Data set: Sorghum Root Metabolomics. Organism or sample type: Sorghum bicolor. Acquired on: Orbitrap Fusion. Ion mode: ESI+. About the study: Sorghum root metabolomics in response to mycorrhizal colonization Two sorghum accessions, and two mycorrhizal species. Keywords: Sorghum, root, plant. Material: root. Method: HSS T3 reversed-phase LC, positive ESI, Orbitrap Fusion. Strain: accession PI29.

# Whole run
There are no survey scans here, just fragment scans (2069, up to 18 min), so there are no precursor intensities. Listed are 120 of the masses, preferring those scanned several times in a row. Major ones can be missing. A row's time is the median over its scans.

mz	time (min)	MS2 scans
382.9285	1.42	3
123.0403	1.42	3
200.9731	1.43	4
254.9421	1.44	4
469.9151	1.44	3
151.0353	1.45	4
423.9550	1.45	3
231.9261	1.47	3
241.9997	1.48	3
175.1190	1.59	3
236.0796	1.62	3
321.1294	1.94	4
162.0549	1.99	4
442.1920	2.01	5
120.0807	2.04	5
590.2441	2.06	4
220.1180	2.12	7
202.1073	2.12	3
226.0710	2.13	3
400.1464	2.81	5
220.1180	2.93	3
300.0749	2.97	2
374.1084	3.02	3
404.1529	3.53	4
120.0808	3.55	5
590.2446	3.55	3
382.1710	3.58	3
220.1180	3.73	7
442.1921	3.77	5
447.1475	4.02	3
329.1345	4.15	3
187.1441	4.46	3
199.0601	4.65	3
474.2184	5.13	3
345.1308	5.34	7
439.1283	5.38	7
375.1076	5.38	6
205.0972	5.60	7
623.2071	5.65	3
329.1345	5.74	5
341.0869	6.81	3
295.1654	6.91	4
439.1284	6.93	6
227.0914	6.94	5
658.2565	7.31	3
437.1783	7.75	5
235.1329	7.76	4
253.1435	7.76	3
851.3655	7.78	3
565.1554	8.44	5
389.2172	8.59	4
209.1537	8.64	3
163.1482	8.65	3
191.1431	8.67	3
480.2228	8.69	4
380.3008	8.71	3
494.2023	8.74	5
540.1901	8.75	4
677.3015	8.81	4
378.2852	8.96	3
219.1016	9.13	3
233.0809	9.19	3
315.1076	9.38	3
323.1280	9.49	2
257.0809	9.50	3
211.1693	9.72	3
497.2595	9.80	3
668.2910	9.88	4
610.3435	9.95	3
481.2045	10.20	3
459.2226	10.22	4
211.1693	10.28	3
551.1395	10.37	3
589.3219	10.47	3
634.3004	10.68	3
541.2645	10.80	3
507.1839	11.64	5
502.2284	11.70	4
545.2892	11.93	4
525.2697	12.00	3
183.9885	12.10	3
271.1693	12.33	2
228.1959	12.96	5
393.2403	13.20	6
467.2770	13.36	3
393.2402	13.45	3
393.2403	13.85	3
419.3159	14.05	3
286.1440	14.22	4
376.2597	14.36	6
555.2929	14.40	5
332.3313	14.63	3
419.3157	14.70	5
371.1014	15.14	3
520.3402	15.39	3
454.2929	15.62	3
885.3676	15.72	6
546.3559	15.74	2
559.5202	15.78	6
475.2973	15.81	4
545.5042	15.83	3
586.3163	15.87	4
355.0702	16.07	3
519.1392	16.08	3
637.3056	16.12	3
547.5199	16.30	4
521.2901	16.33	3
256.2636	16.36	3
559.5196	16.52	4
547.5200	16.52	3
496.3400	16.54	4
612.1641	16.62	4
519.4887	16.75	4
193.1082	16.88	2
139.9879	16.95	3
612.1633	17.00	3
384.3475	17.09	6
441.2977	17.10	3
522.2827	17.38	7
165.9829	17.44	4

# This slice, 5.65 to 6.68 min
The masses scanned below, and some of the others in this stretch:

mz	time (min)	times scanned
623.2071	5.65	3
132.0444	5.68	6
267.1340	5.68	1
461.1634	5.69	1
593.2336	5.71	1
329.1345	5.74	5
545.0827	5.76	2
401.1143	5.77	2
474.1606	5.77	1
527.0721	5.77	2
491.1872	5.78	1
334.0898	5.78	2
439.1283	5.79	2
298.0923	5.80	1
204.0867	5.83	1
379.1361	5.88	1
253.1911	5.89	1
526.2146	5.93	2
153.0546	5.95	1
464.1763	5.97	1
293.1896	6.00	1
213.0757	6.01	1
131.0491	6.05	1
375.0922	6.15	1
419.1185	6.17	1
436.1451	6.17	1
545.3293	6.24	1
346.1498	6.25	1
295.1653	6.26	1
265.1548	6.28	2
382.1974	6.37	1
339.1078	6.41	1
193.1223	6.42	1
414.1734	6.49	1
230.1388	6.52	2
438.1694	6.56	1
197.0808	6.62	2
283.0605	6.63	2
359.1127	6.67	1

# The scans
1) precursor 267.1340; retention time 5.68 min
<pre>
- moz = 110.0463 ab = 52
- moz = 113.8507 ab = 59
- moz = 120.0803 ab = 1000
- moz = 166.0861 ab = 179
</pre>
Ion C13H19N2O4+, likely [M+H]+ of C13H18N2O4; structure open. Confidence 0.88. Class: Carboxylic acids and derivatives.
Candidates for C13H18N2O4 [M+H]+, with the chance of each: NCC(O)CC(=O)NC(Cc1ccccc1)C(=O)O (in silico), p=0.09; 2-(2-hydroxypropylcarbamoylamino)-3-phenylpropanoic acid, CC(O)CNC(=O)NC(Cc1ccccc1)C(=O)O, p=0.07; H-Thr-Phe-OH, CC(O)C(N)C(=O)NC(Cc1ccccc1)C(=O)O, p=0.07; something else, p=0.77
Peak formulas, by exact mass: 166.0861 C9H12NO2+; 120.0803 C8H10N+

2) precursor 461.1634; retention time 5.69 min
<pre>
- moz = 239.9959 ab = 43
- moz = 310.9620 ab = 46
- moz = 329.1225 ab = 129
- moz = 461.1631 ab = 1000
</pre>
Best ion formula, uncertain: C18H30NaO12+. This scan alone may not settle the call. Confidence 0.72.
Peak formulas, by exact mass: 461.1631 C18H30NaO12+ (precursor); 329.1225 C15H21O8+

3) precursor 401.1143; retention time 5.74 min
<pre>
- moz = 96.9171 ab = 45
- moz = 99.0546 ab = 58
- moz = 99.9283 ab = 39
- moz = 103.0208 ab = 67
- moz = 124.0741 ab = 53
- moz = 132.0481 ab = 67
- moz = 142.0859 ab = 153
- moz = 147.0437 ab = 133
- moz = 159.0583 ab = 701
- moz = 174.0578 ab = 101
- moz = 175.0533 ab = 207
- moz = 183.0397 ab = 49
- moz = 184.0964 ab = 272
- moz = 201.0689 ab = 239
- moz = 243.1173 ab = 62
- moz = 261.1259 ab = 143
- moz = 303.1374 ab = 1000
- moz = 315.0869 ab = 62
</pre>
Tentatively S-acetylphosphopantotheine, CC(=O)SCCNC(=O)CCNC(=O)C(O)C(C)(C)COP(=O)(O)O (C13H25N2O8PS, [M+H]+). Confidence 0.69. Class: Carboxylic acids and derivatives.
Candidates for C13H25N2O8PS [M+H]+, with the chance of each: S-acetylphosphopantotheine, CC(=O)SCCNC(=O)CCNC(=O)C(O)C(C)(C)COP(=O)(O)O, p=0.69; something else, p=0.31
Peak formulas, by exact mass: 303.1374 C13H23N2O4S+; 261.1259 C11H21N2O3S+; 201.0689 C8H13N2O2S+; 184.0964 C9H14NO3+; 183.0397 C7H7N2O4+; 175.0533 C6H11N2O2S+; 174.0578 C7H12NO2S+; 159.0583 C6H11N2OS+; 147.0437 C9H7O2+; 142.0859 C7H12NO2+; 132.0481 C5H10NOS+; 103.0208 C4H7OS+; 99.0546 C4H7N2O+

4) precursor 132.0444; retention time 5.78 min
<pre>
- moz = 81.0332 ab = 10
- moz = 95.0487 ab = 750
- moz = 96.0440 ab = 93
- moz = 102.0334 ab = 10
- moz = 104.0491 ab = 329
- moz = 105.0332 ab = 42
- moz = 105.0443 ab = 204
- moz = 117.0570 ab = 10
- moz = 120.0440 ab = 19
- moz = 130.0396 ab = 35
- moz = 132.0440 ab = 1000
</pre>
Ion C8H6NO+, likely [M+H]+ of C8H5NO; structure open.

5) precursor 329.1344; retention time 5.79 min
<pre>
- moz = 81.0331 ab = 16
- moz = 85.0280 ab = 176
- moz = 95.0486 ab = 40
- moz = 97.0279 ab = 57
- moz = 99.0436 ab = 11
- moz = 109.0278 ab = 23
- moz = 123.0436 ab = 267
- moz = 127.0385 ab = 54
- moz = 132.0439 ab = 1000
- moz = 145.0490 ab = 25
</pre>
[M+NH4]+ of C14H17NO7; a weak lead is Dhurrin, N#CC(OC1OC(CO)C(O)C(O)C1O)c1ccc(O)cc1 or something close to it. Confidence 0.69.
Peak formulas, by exact mass: 132.0439 C8H6NO+; 127.0385 C6H7O3+; 123.0436 C7H7O2+; 97.0279 C5H5O2+; 95.0486 C6H7O+; 85.0280 C4H5O2+

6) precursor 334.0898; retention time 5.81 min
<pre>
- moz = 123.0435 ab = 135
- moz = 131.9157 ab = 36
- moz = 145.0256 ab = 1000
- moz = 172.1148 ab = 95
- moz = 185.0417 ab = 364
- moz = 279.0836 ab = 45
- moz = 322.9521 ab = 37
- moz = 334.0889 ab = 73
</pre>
Elutes with scan 5, and the two masses fit one molecule, C14H17NO7, as [M+NH4]+ there and [M+Na]+ here. Likely Dhurrin, N#CC(OC1OC(CO)C(O)C(O)C1O)c1ccc(O)cc1 or a close isomer (C14H17NO7, [M+Na]+). Confidence 0.73.
Peak formulas, by exact mass: 334.0889 C14H17NNaO7+ (precursor); 279.0836 C12H16NaO6+; 185.0417 C6H10NaO5+; 145.0256 C7H6NaO2+; 123.0435 C7H7O2+

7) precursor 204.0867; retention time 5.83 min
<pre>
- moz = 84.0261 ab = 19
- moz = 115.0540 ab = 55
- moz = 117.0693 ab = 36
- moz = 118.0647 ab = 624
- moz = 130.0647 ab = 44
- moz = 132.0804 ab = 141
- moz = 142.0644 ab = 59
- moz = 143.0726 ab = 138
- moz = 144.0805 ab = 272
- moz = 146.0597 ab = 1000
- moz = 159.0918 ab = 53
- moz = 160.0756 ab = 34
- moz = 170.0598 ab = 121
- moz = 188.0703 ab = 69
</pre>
Best ion formula, uncertain: C8H14NO5+. This spectrum alone may not be enough to confirm it. Some main peaks are unassigned, so the spectrum may be mixed.

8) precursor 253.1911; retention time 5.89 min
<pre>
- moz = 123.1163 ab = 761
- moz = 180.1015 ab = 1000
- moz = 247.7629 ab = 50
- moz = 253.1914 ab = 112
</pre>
Ion C14H25N2O2+, likely [M+H]+ of C14H24N2O2; structure open. Confidence 0.70.
Peak formulas, by exact mass: 253.1914 C14H25N2O2+ (precursor); 180.1015 C10H14NO2+; 123.1163 C9H15+

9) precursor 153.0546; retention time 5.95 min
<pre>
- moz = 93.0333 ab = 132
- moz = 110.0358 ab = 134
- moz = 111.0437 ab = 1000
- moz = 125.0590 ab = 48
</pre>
[M+H]+ of C8H8O3; a weak lead is Vanillin, COc1cc(C=O)ccc1O or something close to it. Confidence 0.52. Class: Phenols.
Candidates for C8H8O3 [M+H]+, with the chance of each: Vanillin, COc1cc(C=O)ccc1O, p=0.41; 4-acetoxyphenol, CC(=O)Oc1ccc(O)cc1, p=0.05; something else, p=0.54
Peak formulas, by exact mass: 125.0590 C7H9O2+; 111.0437 C6H7O2+; 110.0358 C6H6O2+•; 93.0333 C6H5O+

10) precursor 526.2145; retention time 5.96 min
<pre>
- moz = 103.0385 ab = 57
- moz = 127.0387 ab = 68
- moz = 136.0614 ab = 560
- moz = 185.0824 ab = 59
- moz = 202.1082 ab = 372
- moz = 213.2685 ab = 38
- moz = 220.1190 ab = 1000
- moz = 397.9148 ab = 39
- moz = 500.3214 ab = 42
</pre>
Ion C22H32N5O10+, likely [M+H]+ of C22H31N5O10; structure open. Confidence 0.76.
Peak formulas, by exact mass: 220.1190 C10H14N5O+; 202.1082 C10H12N5+; 185.0824 C10H9N4+; 136.0614 C5H6N5+; 127.0387 C6H7O3+; 103.0385 C4H7O3+

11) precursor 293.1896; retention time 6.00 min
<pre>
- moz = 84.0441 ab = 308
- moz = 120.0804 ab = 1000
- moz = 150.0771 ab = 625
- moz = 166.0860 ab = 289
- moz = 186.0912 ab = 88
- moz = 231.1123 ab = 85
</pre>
Low-mass fragments fit 84.0441 C4H6NO+.

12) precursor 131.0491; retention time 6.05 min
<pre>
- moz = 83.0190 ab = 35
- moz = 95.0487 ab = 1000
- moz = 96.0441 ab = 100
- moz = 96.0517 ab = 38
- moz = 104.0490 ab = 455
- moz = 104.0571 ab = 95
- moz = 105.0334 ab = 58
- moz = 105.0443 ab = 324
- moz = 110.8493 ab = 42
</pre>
Composition C9H7O+; not identified further. Another ion of the same compound would help confirm this.

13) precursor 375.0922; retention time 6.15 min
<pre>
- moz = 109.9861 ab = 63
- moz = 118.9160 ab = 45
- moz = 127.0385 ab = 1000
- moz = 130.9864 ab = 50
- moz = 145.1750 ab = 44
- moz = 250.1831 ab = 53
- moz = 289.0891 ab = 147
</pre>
Ion C15H19O11+, likely [M+H]+ of C15H18O11; structure open. This scan alone may not settle the call. Confidence 0.92.
Candidates for C15H18O11 [M+H]+, with the chance of each: Cc1occc(=O)c1OC1OC(COC(=O)CC(=O)O)C(O)C(O)C1O (in silico), p=0.18; something else, p=0.82
Peak formulas, by exact mass: 127.0385 C6H7O3+

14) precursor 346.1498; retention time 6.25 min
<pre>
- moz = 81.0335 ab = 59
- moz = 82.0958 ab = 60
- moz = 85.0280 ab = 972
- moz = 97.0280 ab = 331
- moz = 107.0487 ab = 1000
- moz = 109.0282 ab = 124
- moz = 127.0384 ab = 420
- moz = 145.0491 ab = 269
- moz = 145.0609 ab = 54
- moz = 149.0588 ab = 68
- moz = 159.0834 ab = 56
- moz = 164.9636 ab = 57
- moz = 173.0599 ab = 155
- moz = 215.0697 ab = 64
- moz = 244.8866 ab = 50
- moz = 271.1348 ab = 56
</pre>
[M+NH4]+ of C15H20O8; a weak lead is O=C(O)CCc1ccc(OC2OC(CO)C(O)C(O)C2O)cc1 or something close to it. Confidence 0.57. Class: Organooxygen compounds.
Peak formulas, by exact mass: 215.0697 C13H11O3+; 173.0599 C11H9O2+; 149.0588 C9H9O2+; 145.0491 C6H9O4+; 127.0384 C6H7O3+; 109.0282 C6H5O2+; 107.0487 C7H7O+; 97.0280 C5H5O2+; 85.0280 C4H5O2+; 81.0335 C5H5O+

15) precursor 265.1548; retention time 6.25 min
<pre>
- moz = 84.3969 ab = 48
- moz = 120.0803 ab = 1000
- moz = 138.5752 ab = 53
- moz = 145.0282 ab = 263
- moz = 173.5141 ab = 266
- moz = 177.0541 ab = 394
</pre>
[M+H]+ of C14H20N2O3; a weak lead is Phenylalanylvaline, CC(C)C(NC(=O)C(N)Cc1ccccc1)C(=O)O or something close to it. Confidence 0.51. Class: Carboxylic acids and derivatives.
Peak formulas, by exact mass: 177.0541 C10H9O3+; 145.0282 C9H5O2+; 120.0803 C8H10N+

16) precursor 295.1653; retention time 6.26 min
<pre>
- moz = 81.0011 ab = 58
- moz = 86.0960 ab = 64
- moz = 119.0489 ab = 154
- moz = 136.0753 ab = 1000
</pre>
Likely H-Tyr-Ile-OH, CCC(C)C(NC(=O)C(N)Cc1ccc(O)cc1)C(=O)O or a close isomer (C15H22N2O4, [M+H]+). Confidence 0.78. Class: Carboxylic acids and derivatives.
Peak formulas, by exact mass: 136.0753 C8H10NO+; 119.0489 C8H7O+; 86.0960 C5H12N+

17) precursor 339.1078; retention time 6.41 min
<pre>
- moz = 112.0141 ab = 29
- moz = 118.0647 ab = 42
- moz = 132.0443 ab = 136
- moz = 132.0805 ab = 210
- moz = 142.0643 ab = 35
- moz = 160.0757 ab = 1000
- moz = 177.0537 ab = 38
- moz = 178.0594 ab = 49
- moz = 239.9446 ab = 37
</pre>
Composition C16H19O8+; not identified further. This scan alone may not settle the call. Some main peaks are unassigned, so the spectrum may be mixed.

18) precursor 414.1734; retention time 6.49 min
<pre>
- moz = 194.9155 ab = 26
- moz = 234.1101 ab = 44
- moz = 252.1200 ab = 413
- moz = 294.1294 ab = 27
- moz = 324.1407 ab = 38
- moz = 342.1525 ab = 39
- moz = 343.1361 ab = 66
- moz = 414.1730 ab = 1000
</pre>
Ion C17H29NNaO9+, likely [M+Na]+ of C17H29NO9; structure open. Confidence 0.79.
Peak formulas, by exact mass: 414.1730 C17H29NNaO9+ (precursor); 343.1361 C14H24NaO8+; 324.1407 C14H23NNaO6+; 294.1294 C13H21NNaO5+; 252.1200 C11H19NNaO4+; 234.1101 C11H17NNaO3+

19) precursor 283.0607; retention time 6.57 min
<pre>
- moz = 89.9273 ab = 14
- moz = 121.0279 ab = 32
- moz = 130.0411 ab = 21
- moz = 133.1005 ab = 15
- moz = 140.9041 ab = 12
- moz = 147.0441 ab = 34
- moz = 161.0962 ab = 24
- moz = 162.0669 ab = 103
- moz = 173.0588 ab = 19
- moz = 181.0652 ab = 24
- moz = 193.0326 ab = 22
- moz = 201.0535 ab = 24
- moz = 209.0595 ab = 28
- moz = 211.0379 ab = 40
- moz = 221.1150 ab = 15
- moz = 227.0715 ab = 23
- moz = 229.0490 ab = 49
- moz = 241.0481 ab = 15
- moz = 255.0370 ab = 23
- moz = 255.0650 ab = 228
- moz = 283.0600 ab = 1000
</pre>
Likely calcium adduct ion: CaC13H16O3Na+. Confidence 0.75.

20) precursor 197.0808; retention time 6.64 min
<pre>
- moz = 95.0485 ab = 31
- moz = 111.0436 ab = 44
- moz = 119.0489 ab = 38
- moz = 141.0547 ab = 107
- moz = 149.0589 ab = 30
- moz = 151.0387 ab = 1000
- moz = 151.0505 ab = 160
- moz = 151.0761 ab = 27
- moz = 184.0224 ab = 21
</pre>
Tentatively beta-Hydroxypropiovanillone, COc1cc(C(=O)CCO)ccc1O (C10H12O4, [M+H]+). Confidence 0.68. Class: Organooxygen compounds.
Candidates for C10H12O4 [M+H]+, with the chance of each: beta-Hydroxypropiovanillone, COc1cc(C(=O)CCO)ccc1O, p=0.68; Ethyl vanillate, CCOC(=O)c1ccc(O)c(OC)c1, p=0.04; something else, p=0.28
Peak formulas, by exact mass: 151.0387 C8H7O3+; 141.0547 C7H9O3+; 111.0436 C6H7O2+

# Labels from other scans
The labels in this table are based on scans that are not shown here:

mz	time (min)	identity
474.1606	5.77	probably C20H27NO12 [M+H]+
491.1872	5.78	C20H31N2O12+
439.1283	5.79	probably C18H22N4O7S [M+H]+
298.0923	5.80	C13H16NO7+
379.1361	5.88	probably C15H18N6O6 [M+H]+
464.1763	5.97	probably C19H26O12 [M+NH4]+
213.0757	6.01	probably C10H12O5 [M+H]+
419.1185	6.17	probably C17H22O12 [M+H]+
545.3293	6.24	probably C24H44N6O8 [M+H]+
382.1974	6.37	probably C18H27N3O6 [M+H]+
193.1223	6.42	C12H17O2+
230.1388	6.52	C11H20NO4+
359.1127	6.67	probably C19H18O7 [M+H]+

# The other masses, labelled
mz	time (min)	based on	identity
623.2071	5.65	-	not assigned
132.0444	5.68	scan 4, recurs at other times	probably C8H5NO [M+H]+ (perhaps background, or a peak's tail)
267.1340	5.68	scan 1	probably C13H18N2O4 [M+H]+
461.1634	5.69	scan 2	tentatively C18H30NaO12+
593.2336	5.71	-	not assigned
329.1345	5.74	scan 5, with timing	probably [M+NH4]+ of the molecule that gives 334.0898 (likely Dhurrin or an isomer)
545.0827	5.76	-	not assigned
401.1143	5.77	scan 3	tentatively S-acetylphosphopantotheine, C13H25N2O8PS [M+H]+
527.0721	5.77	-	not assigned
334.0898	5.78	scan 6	likely Dhurrin or an isomer, C14H17NO7 [M+Na]+
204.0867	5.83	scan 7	tentatively C8H14NO5+ (the spectrum may be mixed)
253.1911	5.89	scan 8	probably C14H24N2O2 [M+H]+
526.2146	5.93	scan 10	probably C22H31N5O10 [M+H]+
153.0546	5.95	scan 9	tentatively Vanillin or an isomer, C8H8O3 [M+H]+
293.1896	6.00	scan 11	not assigned
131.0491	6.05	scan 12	probably C9H7O+
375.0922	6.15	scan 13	probably C15H18O11 [M+H]+
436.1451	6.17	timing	probably [M+NH4]+ of the molecule that gives 419.1185 (C17H22O12)
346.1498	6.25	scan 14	tentatively O=C(O)CCc1ccc(OC2OC(CO)C(O)C(O)C2O)cc1 or an isomer, C15H20O8 [M+NH4]+
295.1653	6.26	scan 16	likely H-Tyr-Ile-OH or an isomer, C15H22N2O4 [M+H]+
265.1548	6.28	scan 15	tentatively Phenylalanylvaline or an isomer, C14H20N2O3 [M+H]+
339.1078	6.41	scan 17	probably C16H19O8+ (the spectrum may be mixed)
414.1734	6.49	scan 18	probably C17H29NO9 [M+Na]+
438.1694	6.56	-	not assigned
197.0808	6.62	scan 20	tentatively beta-Hydroxypropiovanillone, C10H12O4 [M+H]+
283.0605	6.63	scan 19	probably a calcium adduct ion

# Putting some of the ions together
- At 5.78 min, 2 masses probably come from one molecule, likely Dhurrin or an isomer (C14H17NO7): 334.0898 [M+Na]+ and 329.1345 [M+NH4]+.
- At 6.17 min, 2 masses probably come from one molecule, C17H22O12: 419.1185 [M+H]+ and 436.1451 [M+NH4]+.